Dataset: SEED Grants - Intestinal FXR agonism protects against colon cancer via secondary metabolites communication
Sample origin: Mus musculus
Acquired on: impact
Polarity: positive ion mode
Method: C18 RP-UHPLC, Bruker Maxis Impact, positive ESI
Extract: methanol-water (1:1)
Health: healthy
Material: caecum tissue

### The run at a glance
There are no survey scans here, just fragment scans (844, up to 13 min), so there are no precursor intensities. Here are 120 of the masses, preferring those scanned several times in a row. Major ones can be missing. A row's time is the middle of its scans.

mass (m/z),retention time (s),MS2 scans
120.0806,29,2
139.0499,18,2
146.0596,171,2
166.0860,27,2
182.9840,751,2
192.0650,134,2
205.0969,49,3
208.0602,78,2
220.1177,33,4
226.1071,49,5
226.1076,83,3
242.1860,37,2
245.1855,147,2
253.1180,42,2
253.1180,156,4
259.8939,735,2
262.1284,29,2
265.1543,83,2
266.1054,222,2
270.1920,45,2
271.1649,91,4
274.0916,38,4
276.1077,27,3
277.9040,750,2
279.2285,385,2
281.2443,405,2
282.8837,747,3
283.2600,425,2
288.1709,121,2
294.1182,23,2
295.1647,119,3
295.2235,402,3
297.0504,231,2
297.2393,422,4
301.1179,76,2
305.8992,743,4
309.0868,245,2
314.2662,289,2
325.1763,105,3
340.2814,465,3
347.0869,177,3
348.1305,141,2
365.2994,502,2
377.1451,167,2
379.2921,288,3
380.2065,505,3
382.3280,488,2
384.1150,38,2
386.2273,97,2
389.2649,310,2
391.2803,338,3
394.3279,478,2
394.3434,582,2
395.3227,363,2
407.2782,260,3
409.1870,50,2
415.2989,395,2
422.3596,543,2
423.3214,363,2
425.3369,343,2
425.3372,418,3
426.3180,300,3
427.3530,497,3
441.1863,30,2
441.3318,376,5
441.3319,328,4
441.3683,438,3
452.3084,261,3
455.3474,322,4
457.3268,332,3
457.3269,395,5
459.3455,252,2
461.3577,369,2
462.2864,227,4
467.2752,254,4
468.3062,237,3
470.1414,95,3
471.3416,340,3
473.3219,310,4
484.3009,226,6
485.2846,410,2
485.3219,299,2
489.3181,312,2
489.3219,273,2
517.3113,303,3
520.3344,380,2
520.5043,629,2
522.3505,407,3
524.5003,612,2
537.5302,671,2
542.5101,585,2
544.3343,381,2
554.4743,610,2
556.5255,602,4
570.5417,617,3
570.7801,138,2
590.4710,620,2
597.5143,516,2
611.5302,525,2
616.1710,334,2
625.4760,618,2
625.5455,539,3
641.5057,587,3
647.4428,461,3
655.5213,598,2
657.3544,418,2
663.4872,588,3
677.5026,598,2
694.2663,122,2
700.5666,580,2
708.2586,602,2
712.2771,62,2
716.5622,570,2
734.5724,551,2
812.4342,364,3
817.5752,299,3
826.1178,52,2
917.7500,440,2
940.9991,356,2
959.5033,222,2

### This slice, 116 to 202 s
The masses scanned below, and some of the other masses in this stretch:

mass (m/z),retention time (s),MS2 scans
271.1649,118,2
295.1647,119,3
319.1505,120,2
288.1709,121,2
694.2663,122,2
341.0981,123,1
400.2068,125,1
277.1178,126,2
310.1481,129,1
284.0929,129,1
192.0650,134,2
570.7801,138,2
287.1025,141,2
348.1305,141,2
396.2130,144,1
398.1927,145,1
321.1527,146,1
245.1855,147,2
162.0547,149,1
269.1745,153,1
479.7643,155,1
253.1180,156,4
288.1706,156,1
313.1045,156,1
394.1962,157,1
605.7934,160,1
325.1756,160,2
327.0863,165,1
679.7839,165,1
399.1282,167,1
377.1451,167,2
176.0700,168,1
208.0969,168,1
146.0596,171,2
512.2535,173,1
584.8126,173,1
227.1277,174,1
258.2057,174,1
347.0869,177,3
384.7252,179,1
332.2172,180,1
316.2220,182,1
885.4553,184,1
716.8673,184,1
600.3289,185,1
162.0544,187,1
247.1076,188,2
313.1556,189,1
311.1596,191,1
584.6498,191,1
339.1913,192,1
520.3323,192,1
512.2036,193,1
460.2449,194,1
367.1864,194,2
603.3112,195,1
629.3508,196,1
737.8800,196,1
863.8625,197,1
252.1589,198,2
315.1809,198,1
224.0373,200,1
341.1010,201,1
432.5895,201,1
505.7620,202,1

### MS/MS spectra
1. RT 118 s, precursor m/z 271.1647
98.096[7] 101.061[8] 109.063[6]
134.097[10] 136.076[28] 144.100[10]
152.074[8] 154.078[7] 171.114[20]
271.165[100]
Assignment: Small ions: 101.061 C5H9O2+, 98.096 C6H12N+. Ranked ion formulas (unconfirmed): C13H23N2O4+, score 0.22. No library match.

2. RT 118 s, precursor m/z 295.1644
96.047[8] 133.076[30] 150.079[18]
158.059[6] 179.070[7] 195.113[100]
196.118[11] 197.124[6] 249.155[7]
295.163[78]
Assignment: Tentative composition C15H23N2O4+. A better scan would help confirm this. (p = 0.72).
Annotated peaks: 133.076 C8H9N2+ | 158.059 C10H8NO+ | 179.070 C10H11O3+ | 195.113 C10H15N2O2+ | 295.163 precursor

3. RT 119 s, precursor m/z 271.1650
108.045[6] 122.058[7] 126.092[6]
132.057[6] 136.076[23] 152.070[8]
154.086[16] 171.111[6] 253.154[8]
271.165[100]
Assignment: Mass differences fit H2O to 253.154. Ranked ion formulas (unconfirmed): C13H23N2O4+, score 0.29. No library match.

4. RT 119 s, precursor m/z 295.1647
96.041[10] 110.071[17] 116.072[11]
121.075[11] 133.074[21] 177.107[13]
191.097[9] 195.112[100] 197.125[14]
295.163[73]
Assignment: Tentative composition C15H23N2O4+. A better scan would help confirm this. (p = 0.68).
Annotated peaks: 116.072 C5H10NO2+ | 121.075 C7H9N2+ | 133.074 C8H9N2+ | 195.112 C10H15N2O2+ | 197.125 C10H17N2O2+ (loss of C5H6O2) | 295.163 precursor

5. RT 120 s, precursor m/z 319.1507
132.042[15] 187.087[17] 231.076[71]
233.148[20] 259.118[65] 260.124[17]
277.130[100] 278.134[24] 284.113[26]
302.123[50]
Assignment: Tentative composition C14H19N6O3+. A better scan would help confirm this. (p = 0.69).
Annotated peaks: 187.087 C11H11N2O+ | 231.076 C12H11N2O3+ (loss of C2H8N4) | 259.118 C13H15N4O2+ (loss of CH4N2O) | 277.130 C13H17N4O3+ (loss of CH2N2) | 284.113 C14H14N5O2+ (loss of H2O + NH3) | 302.123 C14H16N5O3+ (loss of NH3)

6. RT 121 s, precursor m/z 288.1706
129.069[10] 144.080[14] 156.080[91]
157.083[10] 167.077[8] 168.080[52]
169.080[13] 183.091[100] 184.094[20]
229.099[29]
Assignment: Tentative composition C16H22N3O2+. (p = 0.62).
Annotated peaks: 129.069 C10H9+ | 144.080 C10H10N+ | 156.080 C11H10N+ | 168.080 C12H10N+ | 183.091 C12H11N2+

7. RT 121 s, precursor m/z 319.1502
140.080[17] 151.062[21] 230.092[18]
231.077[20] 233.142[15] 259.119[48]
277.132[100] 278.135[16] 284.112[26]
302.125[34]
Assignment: Tentative composition C14H19N6O3+. A better scan would help confirm this. (p = 0.68).
Annotated peaks: 151.062 C6H7N4O+ | 230.092 C12H12N3O2+ (loss of C2H7N3O) | 231.077 C12H11N2O3+ (loss of C2H8N4) | 259.119 C13H15N4O2+ (loss of CH4N2O) | 284.112 C14H14N5O2+ (loss of H2O + NH3) | 302.125 C14H16N5O3+ (loss of NH3)

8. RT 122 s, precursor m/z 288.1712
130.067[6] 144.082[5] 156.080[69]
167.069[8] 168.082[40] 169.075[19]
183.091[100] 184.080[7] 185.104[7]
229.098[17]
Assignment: Tentative composition C16H22N3O2+. (p = 0.62).
Annotated peaks: 144.082 C10H10N+ | 156.080 C11H10N+ | 168.082 C12H10N+ | 169.075 C11H9N2+ | 183.091 C12H11N2+ | 229.098 C13H13N2O2+ (loss of C3H9N)

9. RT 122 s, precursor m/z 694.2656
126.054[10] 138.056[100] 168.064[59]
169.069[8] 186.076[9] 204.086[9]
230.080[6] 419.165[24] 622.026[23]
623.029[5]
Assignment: Tentative composition C33H44NO15+. (p = 0.52).
Annotated peaks: 126.054 C6H8NO2+ | 138.056 C7H8NO2+ | 168.064 C8H10NO3+ | 186.076 C8H12NO4+ | 204.086 C8H14NO5+ | 230.080 C13H12NO3+ | 419.165 C22H27O8+

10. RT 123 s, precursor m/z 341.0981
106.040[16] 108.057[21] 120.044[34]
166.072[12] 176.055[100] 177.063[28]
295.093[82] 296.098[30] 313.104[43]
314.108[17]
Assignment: [M+H]+ of C15H12N6O4; a weak lead is Nc1nc2ncc(CN(C=O)c3ccc(C(=O)O)cc3)nc2c(=O)[nH]1 or something close to it. (p = 0.50).
Annotated peaks: 106.040 C5H4N3+ | 120.044 C7H6NO+ | 166.072 C6H8N5O+ | 176.055 C7H6N5O+ | 295.093 C14H11N6O2+ (loss of CH2O2) | 313.104 C14H13N6O3+ (loss of CO)
Structure candidates for C15H12N6O4 [M+H]+, most likely first: Nc1nc2ncc(CN(C=O)c3ccc(C(=O)O)cc3)nc2c(=O)[nH]1 0.40 | Nc1nc2ncc(CNc3ccc(C(=O)C(=O)O)cc3)nc2c(=O)[nH]1 0.17 | none of these 0.43

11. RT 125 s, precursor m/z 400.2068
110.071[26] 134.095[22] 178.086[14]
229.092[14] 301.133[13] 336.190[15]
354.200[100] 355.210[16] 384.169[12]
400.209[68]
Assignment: Mass differences fit CH2O2 to 354.200, CH2O2 + H2O to 336.190. Ranked ion formulas (unconfirmed): C18H30N3O7+, score 0.29. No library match.

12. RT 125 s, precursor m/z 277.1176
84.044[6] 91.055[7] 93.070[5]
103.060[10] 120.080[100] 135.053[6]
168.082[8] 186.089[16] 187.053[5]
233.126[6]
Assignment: Tentative composition C14H17N2O4+. (p = 0.54). Class: Carboxylic acids and derivatives.
Annotated peaks: 84.044 C4H6NO+ | 91.055 C7H7+ | 93.070 C7H9+ | 120.080 C8H10N+ | 135.053 C7H7N2O+ | 168.082 C12H10N+ | 186.089 C12H12NO+ (loss of C2H5NO3) | 233.126 C13H17N2O2+ (loss of CO2)

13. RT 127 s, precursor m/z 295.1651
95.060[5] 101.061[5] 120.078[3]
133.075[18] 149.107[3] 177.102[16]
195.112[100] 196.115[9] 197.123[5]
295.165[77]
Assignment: Tentative composition C15H23N2O4+. (p = 0.61).
Annotated peaks: 95.060 C5H7N2+ | 133.075 C8H9N2+ | 177.102 C10H13N2O+ | 195.112 C10H15N2O2+ | 295.165 precursor

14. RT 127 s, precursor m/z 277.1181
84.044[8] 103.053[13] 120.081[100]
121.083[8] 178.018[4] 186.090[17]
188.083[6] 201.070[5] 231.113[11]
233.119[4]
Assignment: Tentative composition C14H17N2O4+. (p = 0.66). Class: Carboxylic acids and derivatives.
Annotated peaks: 84.044 C4H6NO+ | 103.053 C8H7+ | 120.081 C8H10N+ | 186.090 C12H12NO+ (loss of C2H5NO3) | 231.113 C13H15N2O2+ (loss of CH2O2)

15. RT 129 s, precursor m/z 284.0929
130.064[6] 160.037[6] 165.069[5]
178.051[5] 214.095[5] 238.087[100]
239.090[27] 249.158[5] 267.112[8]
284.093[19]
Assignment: Ion C16H14NO4+, likely [M+H]+ of C16H13NO4; structure open. A better scan would help confirm this. (p = 0.73).
Annotated peaks: 130.064 C9H8N+ | 160.037 C9H6NO2+ | 165.069 C13H9+ | 178.051 C9H8NO3+ | 238.087 C15H12NO2+ (loss of CH2O2) | 284.093 precursor

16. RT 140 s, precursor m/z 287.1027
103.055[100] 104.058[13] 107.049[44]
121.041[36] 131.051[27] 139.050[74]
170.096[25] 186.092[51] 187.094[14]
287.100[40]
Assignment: Ion C15H15N2O4+, likely [M+H]+ of C15H14N2O4; structure open. A better scan would help confirm this. (p = 0.75).
Annotated peaks: 103.055 C8H7+ | 107.049 C7H7O+ | 121.041 C6H5N2O+ | 139.050 C6H7N2O2+ | 170.096 C12H12N+ | 186.092 C12H12NO+ | 287.100 precursor

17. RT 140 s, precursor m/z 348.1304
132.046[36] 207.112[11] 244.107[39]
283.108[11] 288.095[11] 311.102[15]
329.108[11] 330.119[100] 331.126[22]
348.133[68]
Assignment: Mass differences fit H2O to 330.119, C2H8NO4P to 207.112. Formula: undetermined. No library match.

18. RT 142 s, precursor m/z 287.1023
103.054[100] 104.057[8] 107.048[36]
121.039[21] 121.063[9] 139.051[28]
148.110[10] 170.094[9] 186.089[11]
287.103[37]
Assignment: Ion C15H15N2O4+, likely [M+H]+ of C15H14N2O4; structure open. A better scan would help confirm this. (p = 0.78).
Annotated peaks: 103.054 C8H7+ | 107.048 C7H7O+ | 121.039 C6H5N2O+ | 121.063 C8H9O+ | 139.051 C6H7N2O2+ | 186.089 C12H12NO+ | 287.103 precursor

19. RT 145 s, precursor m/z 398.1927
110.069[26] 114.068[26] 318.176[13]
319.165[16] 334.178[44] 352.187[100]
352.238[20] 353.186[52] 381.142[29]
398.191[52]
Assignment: Tentative composition C23H28NO5+. A better scan would help confirm this. (p = 0.73).
Annotated peaks: 319.165 C22H23O2+ (loss of CH5NO3) | 334.178 C22H24NO2+ (loss of CH2O2 + H2O) | 352.187 C22H26NO3+ (loss of CH2O2) | 398.191 precursor

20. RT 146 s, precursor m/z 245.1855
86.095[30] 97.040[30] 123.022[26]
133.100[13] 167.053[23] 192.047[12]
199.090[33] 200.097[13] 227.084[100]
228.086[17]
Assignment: The ion is C12H25N2O3+. A better scan would help confirm this. Some main peaks are unassigned, so the spectrum may be mixed.

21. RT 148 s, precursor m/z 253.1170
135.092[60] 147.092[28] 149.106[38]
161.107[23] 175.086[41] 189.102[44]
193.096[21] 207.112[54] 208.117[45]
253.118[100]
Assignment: [M+H]+ of C12H16N2O4; best candidate, uncertain: 3-ethyl-2,5-pyrazinedipropanoic acid, CCc1nc(CCC(=O)O)cnc1CCC(=O)O. (p = 0.55).
Annotated peaks: 135.092 C8H11N2+ | 147.092 C9H11N2+ | 149.106 C9H13N2+ | 161.107 C10H13N2+ (loss of C2H4O4) | 175.086 C10H11N2O+ (loss of C2H6O3) | 189.102 C11H13N2O+ (loss of CH2O2 + H2O) | 193.096 C10H13N2O2+ (loss of C2H4O2) | 207.112 C11H15N2O2+ (loss of CH2O2) | 253.118 precursor
Structure candidates for C12H16N2O4 [M+H]+, most likely first: 3-ethyl-2,5-pyrazinedipropanoic acid, CCc1nc(CCC(=O)O)cnc1CCC(=O)O 0.55 | Cc1nc(CCC(=O)O)c(C)nc1CCC(=O)O 0.11 | none of these 0.34

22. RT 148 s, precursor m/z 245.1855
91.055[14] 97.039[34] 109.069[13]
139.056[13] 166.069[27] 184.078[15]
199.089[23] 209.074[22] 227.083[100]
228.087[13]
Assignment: The ion is C12H25N2O3+. A better scan would help confirm this. Some main peaks are unassigned, so the spectrum may be mixed.

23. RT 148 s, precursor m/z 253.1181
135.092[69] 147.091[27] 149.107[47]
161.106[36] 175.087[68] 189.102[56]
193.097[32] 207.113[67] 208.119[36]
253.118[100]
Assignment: [M+H]+ of C12H16N2O4; best candidate, uncertain: 3-ethyl-2,5-pyrazinedipropanoic acid, CCc1nc(CCC(=O)O)cnc1CCC(=O)O. (p = 0.56).
Annotated peaks: 135.092 C8H11N2+ | 147.091 C9H11N2+ | 149.107 C9H13N2+ | 161.106 C10H13N2+ (loss of C2H4O4) | 175.087 C10H11N2O+ (loss of C2H6O3) | 189.102 C11H13N2O+ (loss of CH2O2 + H2O) | 193.097 C10H13N2O2+ (loss of C2H4O2) | 207.113 C11H15N2O2+ (loss of CH2O2) | 253.118 precursor
Structure candidates for C12H16N2O4 [M+H]+, most likely first: 3-ethyl-2,5-pyrazinedipropanoic acid, CCc1nc(CCC(=O)O)cnc1CCC(=O)O 0.56 | Cc1nc(CCC(=O)O)c(C)nc1CCC(=O)O 0.11 | none of these 0.33

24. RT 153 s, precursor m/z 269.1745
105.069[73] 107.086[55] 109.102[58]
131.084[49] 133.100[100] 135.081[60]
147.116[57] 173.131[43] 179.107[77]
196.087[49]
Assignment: The ion is C15H25O4+. (p = 1.00). Class: Prenol lipids.
Annotated peaks: 105.069 C8H9+ | 107.086 C8H11+ | 109.102 C8H13+ | 131.084 C10H11+ | 133.100 C10H13+ | 135.081 C9H11O+ | 147.116 C11H15+ | 173.131 C13H17+ | 179.107 C11H15O2+ (loss of C4H10O2)
Structure candidates for C15H24O4 [M+H]+, most likely first: Deoxydihydro-artemisinin, CC1CCC2C(C)C(O)OC3OC4(C)CCC1C32O4 0.06 | CC1CCC2C(C)COC3OC4(C)CCC1C32OO4 0.04 | none of these 0.90

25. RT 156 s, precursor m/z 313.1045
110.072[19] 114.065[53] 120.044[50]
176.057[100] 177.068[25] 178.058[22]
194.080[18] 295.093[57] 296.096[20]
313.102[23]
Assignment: C14H12N6O3, seen as [M+H]+; assigned to Pteroic acid, Nc1nc(O)c2nc(CNc3ccc(C(=O)O)cc3)cnc2n1. (p = 0.96). Class: Pteridines and derivatives.
Annotated peaks: 114.065 C4H8N3O+ | 120.044 C7H6NO+ | 295.093 C14H11N6O2+ (loss of H2O) | 313.102 precursor
Structure candidates for C14H12N6O3 [M+H]+, most likely first: Pteroic acid, Nc1nc(O)c2nc(CNc3ccc(C(=O)O)cc3)cnc2n1 0.96 | none of these 0.04

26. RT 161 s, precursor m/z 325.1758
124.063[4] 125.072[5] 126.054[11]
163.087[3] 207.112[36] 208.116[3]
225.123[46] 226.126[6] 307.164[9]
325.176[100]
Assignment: Tentative composition C16H25N2O5+. A better scan would help confirm this. (p = 0.71).
Annotated peaks: 125.072 C6H9N2O+ | 126.054 C6H8NO2+ | 163.087 C9H11N2O+ | 207.112 C11H15N2O2+ | 225.123 C11H17N2O3+ | 307.164 C16H23N2O4+ (loss of H2O) | 325.176 precursor

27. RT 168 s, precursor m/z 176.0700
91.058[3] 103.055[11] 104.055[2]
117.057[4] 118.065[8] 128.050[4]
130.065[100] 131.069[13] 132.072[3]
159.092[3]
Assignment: Ion C10H10NO2+, likely [M+H]+ of C10H9NO2; structure open. (p = 0.98). Class: Indoles and derivatives.
Annotated peaks: 103.055 C8H7+ (loss of C2H3NO2) | 118.065 C8H8N+ (loss of C2H2O2) | 128.050 C9H6N+ (loss of CH4O2) | 130.065 C9H8N+ (loss of CH2O2)
Structure candidates for C10H9NO2 [M+H]+, most likely first: Indole-3-acetic acid, O=C(O)Cc1c[nH]c2ccccc12 0.37 | none of these 0.63

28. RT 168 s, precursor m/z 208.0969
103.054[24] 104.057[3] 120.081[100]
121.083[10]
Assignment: Likely N-acetylphenylalanine, CC(=O)NC(Cc1ccccc1)C(=O)O (C11H13NO3, [M+H]+). (p = 0.90). Class: Carboxylic acids and derivatives.
Annotated peaks: 103.054 C8H7+ | 120.081 C8H10N+ phenylalanine immonium
Structure candidates for C11H13NO3 [M+H]+, most likely first: N-acetylphenylalanine, CC(=O)NC(Cc1ccccc1)C(=O)O 0.90 | none of these 0.10

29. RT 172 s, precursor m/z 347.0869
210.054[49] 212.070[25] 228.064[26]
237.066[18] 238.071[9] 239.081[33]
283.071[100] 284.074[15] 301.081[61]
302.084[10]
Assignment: Ion C16H15N2O7+, likely [M+H]+ of C16H14N2O7; structure open. (p = 0.77).
Annotated peaks: 210.054 C13H8NO2+ | 212.070 C13H10NO2+ | 228.064 C13H10NO3+ | 237.066 C14H9N2O2+ | 239.081 C14H11N2O2+ | 283.071 C15H11N2O4+ (loss of CH2O2 + H2O) | 301.081 C15H13N2O5+ (loss of CH2O2)

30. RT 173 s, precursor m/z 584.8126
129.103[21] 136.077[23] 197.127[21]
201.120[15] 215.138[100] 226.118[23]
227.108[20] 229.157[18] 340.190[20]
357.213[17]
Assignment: Formula: undetermined. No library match.

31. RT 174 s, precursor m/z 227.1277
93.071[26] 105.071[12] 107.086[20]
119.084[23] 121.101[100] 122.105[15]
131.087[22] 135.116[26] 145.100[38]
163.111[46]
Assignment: Ion C12H19O4+, likely [M+H]+ of C12H18O4; structure open. (p = 0.92).
Annotated peaks: 93.071 C7H9+ | 105.071 C8H9+ | 107.086 C8H11+ | 119.084 C9H11+ | 121.101 C9H13+ | 131.087 C10H11+ | 135.116 C10H15+ (loss of C2H4O4) | 145.100 C11H13+ | 163.111 C11H15O+ (loss of CH2O2 + H2O)
Structure candidates for C12H18O4 [M+H]+, most likely first: 12-hydroxyjasmonic acid, O=C(O)CC1CCC(=O)C1CC=CCCO 0.16 | 5-[4-(5-oxooxolan-2-yl)butyl]oxolan-2-one, O=C1CCC(CCCCC2CCC(=O)O2)O1 0.10 | 3-(2-oxo-1-oxaspiro[4.5]decan-4-yl)propanoic acid, O=C(O)CCC1CC(=O)OC12CCCCC2 0.03 | none of these 0.71

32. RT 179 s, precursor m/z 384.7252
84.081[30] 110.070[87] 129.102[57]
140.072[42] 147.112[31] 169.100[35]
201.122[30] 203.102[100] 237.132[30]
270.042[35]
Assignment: Small ions: 140.072 C7H10NO2+, 84.081 C5H10N+. Commonly read as 84.081 (lysine or pipecolate immonium), though other structures fit. Formula: undetermined. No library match.

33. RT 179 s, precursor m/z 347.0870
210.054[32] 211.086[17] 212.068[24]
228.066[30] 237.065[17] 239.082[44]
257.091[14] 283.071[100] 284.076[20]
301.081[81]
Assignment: Ion C16H15N2O7+, likely [M+H]+ of C16H14N2O7; structure open. (p = 0.74).
Annotated peaks: 210.054 C13H8NO2+ | 211.086 C13H11N2O+ | 212.068 C13H10NO2+ | 228.066 C13H10NO3+ | 237.065 C14H9N2O2+ | 239.082 C14H11N2O2+ | 257.091 C14H13N2O3+ (loss of C2H2O4) | 283.071 C15H11N2O4+ (loss of CH2O2 + H2O) | 301.081 C15H13N2O5+ (loss of CH2O2)

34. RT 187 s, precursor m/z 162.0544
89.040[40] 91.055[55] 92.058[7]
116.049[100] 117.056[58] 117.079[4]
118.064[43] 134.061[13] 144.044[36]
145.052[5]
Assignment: [M+H]+ of Indole-3-carboxylic acid (C9H7NO2); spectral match. O=C(O)c1c[nH]c2ccccc12. Belongs to Indoles and derivatives.
Annotated peaks: 89.040 C7H5+ (loss of C2H3NO2) | 91.055 C7H7+ (loss of C2HNO2) | 116.049 C8H6N+ (loss of CH2O2) | 118.064 C8H8N+ (loss of CO2) | 144.044 C9H6NO+ (loss of H2O)

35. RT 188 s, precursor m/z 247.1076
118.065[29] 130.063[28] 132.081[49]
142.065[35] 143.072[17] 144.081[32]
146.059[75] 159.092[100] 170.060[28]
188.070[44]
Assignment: Putatively N-Acetyltryptophan (C13H14N2O3, [M+H]+): CC(=O)NC(Cc1c[nH]c2ccccc12)C(=O)O. (Organic acids and derivatives / Carboxylic acids and derivatives).
Annotated peaks: 118.065 C8H8N+ (*c1c[nH]c2ccccc12) | 130.063 C9H8N+ indolylmethyl (quinolinium) | 132.081 C9H10N+ (*Cc1c[nH]c2ccccc12) | 142.065 C10H8N+ | 144.081 C10H10N+ | 146.059 C9H8NO+ | 159.092 C10H11N2+ tryptophan immonium | 170.060 C11H8NO+ (loss of C2H7NO2) | 188.070 C11H10NO2+ (*C(Cc1c[nH]c2ccccc12)C(=O)O)

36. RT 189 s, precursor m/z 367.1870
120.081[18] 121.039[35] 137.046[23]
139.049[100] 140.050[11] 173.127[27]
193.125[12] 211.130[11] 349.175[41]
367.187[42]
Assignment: Mass differences fit H2O to 349.175. Ranked ion formulas (unconfirmed): C15H31N2O6S+, score 0.36. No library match.

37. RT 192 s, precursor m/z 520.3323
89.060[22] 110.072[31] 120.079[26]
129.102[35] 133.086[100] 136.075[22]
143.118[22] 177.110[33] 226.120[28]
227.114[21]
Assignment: Tentative composition C22H50NO12+. A better scan would help confirm this. (p = 0.70).
Annotated peaks: 89.060 C4H9O2+ | 133.086 C6H13O3+ | 177.110 C8H17O4+ | 226.120 C15H16NO+

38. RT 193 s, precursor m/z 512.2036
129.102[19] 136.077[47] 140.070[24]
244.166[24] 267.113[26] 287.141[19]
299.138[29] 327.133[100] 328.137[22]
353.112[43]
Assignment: Formula: undetermined. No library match.

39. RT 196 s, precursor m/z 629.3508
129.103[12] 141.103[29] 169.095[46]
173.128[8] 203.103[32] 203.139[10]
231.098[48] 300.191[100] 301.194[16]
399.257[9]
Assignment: Small ions: 141.103 C7H13N2O+. Formula: undetermined. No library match.

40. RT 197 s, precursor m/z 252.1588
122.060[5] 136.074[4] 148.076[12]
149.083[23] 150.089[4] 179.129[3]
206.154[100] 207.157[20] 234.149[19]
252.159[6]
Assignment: Ion C14H22NO3+, likely [M+H]+ of C14H21NO3; structure open. (p = 0.96).
Annotated peaks: 122.060 C7H8NO+ | 148.076 C9H10NO+ | 206.154 C13H20NO+ (loss of CH2O2) | 234.149 C14H20NO2+ (loss of H2O) | 252.159 precursor

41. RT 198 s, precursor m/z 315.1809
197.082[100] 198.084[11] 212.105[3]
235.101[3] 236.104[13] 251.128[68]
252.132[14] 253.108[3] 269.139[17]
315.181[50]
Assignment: [M+H]+, C17H22N4O2, CCOCc1nc2c(N)nc3ccccc3c2n1CC(C)(C)O, Resiquimod [level 2]. Compound class: Organoheterocyclic compounds / Quinolines and derivatives.
Annotated peaks: 197.082 C11H9N4+ | 212.105 C14H14NO+ | 236.104 C16H14NO+ | 251.128 C15H15N4+ | 253.108 C14H13N4O+ | 269.139 C15H17N4O+ (loss of C2H6O) | 315.181 precursor

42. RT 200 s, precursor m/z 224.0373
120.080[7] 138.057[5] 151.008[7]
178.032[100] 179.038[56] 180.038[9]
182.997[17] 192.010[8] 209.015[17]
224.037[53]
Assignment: Ion C10H10NO3S+, likely [M+H]+ of C10H9NO3S; structure open. (p = 0.95).
Annotated peaks: 120.080 C8H10N+ | 178.032 C9H8NOS+ (loss of CH2O2) | 192.010 C9H6NO2S+ (loss of CH4O) | 224.037 precursor

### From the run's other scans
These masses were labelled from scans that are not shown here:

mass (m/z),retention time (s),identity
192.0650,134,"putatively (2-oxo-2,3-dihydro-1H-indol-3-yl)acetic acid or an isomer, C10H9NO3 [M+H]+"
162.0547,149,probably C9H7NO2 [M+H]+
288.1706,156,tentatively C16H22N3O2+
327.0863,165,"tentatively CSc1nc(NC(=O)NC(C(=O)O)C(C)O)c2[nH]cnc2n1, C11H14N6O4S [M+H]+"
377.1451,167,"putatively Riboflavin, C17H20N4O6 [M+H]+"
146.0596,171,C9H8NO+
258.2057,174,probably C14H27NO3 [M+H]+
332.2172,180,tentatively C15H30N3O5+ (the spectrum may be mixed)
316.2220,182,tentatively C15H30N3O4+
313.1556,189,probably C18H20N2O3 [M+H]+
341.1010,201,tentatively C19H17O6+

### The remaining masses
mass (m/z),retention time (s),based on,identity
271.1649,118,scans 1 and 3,not assigned
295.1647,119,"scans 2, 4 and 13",tentatively C15H23N2O4+
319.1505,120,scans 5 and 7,tentatively C14H19N6O3+
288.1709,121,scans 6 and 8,tentatively C16H22N3O2+
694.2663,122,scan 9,tentatively C33H44NO15+
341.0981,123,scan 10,"tentatively Nc1nc2ncc(CN(C=O)c3ccc(C(=O)O)cc3)nc2c(=O)[nH]1 or an isomer, C15H12N6O4 [M+H]+"
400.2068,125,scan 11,not assigned
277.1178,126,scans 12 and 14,tentatively C14H17N2O4+
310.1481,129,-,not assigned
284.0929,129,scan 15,probably C16H13NO4 [M+H]+
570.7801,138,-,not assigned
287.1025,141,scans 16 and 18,probably C15H14N2O4 [M+H]+
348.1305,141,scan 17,not assigned
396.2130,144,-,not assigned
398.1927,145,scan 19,tentatively C23H28NO5+
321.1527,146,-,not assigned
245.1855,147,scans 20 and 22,probably C12H25N2O3+ (the spectrum may be mixed)
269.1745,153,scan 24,C15H25O4+
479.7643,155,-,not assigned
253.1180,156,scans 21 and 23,"tentatively 3-ethyl-2,5-pyrazinedipropanoic acid, C12H16N2O4 [M+H]+"
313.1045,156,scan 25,"Pteroic acid, C14H12N6O3 [M+H]+"
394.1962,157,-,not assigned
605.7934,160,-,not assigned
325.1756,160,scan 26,tentatively C16H25N2O5+
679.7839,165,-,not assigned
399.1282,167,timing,probably [M+Na]+ of the molecule that gives 377.1451 (putatively Riboflavin)
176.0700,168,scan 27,probably C10H9NO2 [M+H]+
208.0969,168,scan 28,"likely N-acetylphenylalanine, C11H13NO3 [M+H]+"
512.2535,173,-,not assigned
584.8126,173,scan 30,not assigned
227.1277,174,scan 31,probably C12H18O4 [M+H]+
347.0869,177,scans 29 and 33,probably C16H14N2O7 [M+H]+
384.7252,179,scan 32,not assigned
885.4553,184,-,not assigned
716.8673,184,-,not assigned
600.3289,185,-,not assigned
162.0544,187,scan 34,"putatively Indole-3-carboxylic acid, C9H7NO2 [M+H]+"
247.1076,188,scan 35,"putatively N-Acetyltryptophan, C13H14N2O3 [M+H]+"
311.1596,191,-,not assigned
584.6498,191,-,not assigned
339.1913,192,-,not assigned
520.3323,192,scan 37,tentatively C22H50NO12+
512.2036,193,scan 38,not assigned
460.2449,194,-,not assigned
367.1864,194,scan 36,not assigned
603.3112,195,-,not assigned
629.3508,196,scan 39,not assigned
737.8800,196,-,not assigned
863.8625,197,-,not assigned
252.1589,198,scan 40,probably C14H21NO3 [M+H]+
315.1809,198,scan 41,"putatively Resiquimod, C17H22N4O2 [M+H]+"
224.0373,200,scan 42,probably C10H9NO3S [M+H]+
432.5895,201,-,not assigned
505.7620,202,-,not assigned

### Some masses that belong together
- At 167 s, 2 masses probably come from one molecule, putatively Riboflavin (C17H20N4O6): 377.1451 [M+H]+ and 399.1282 [M+Na]+.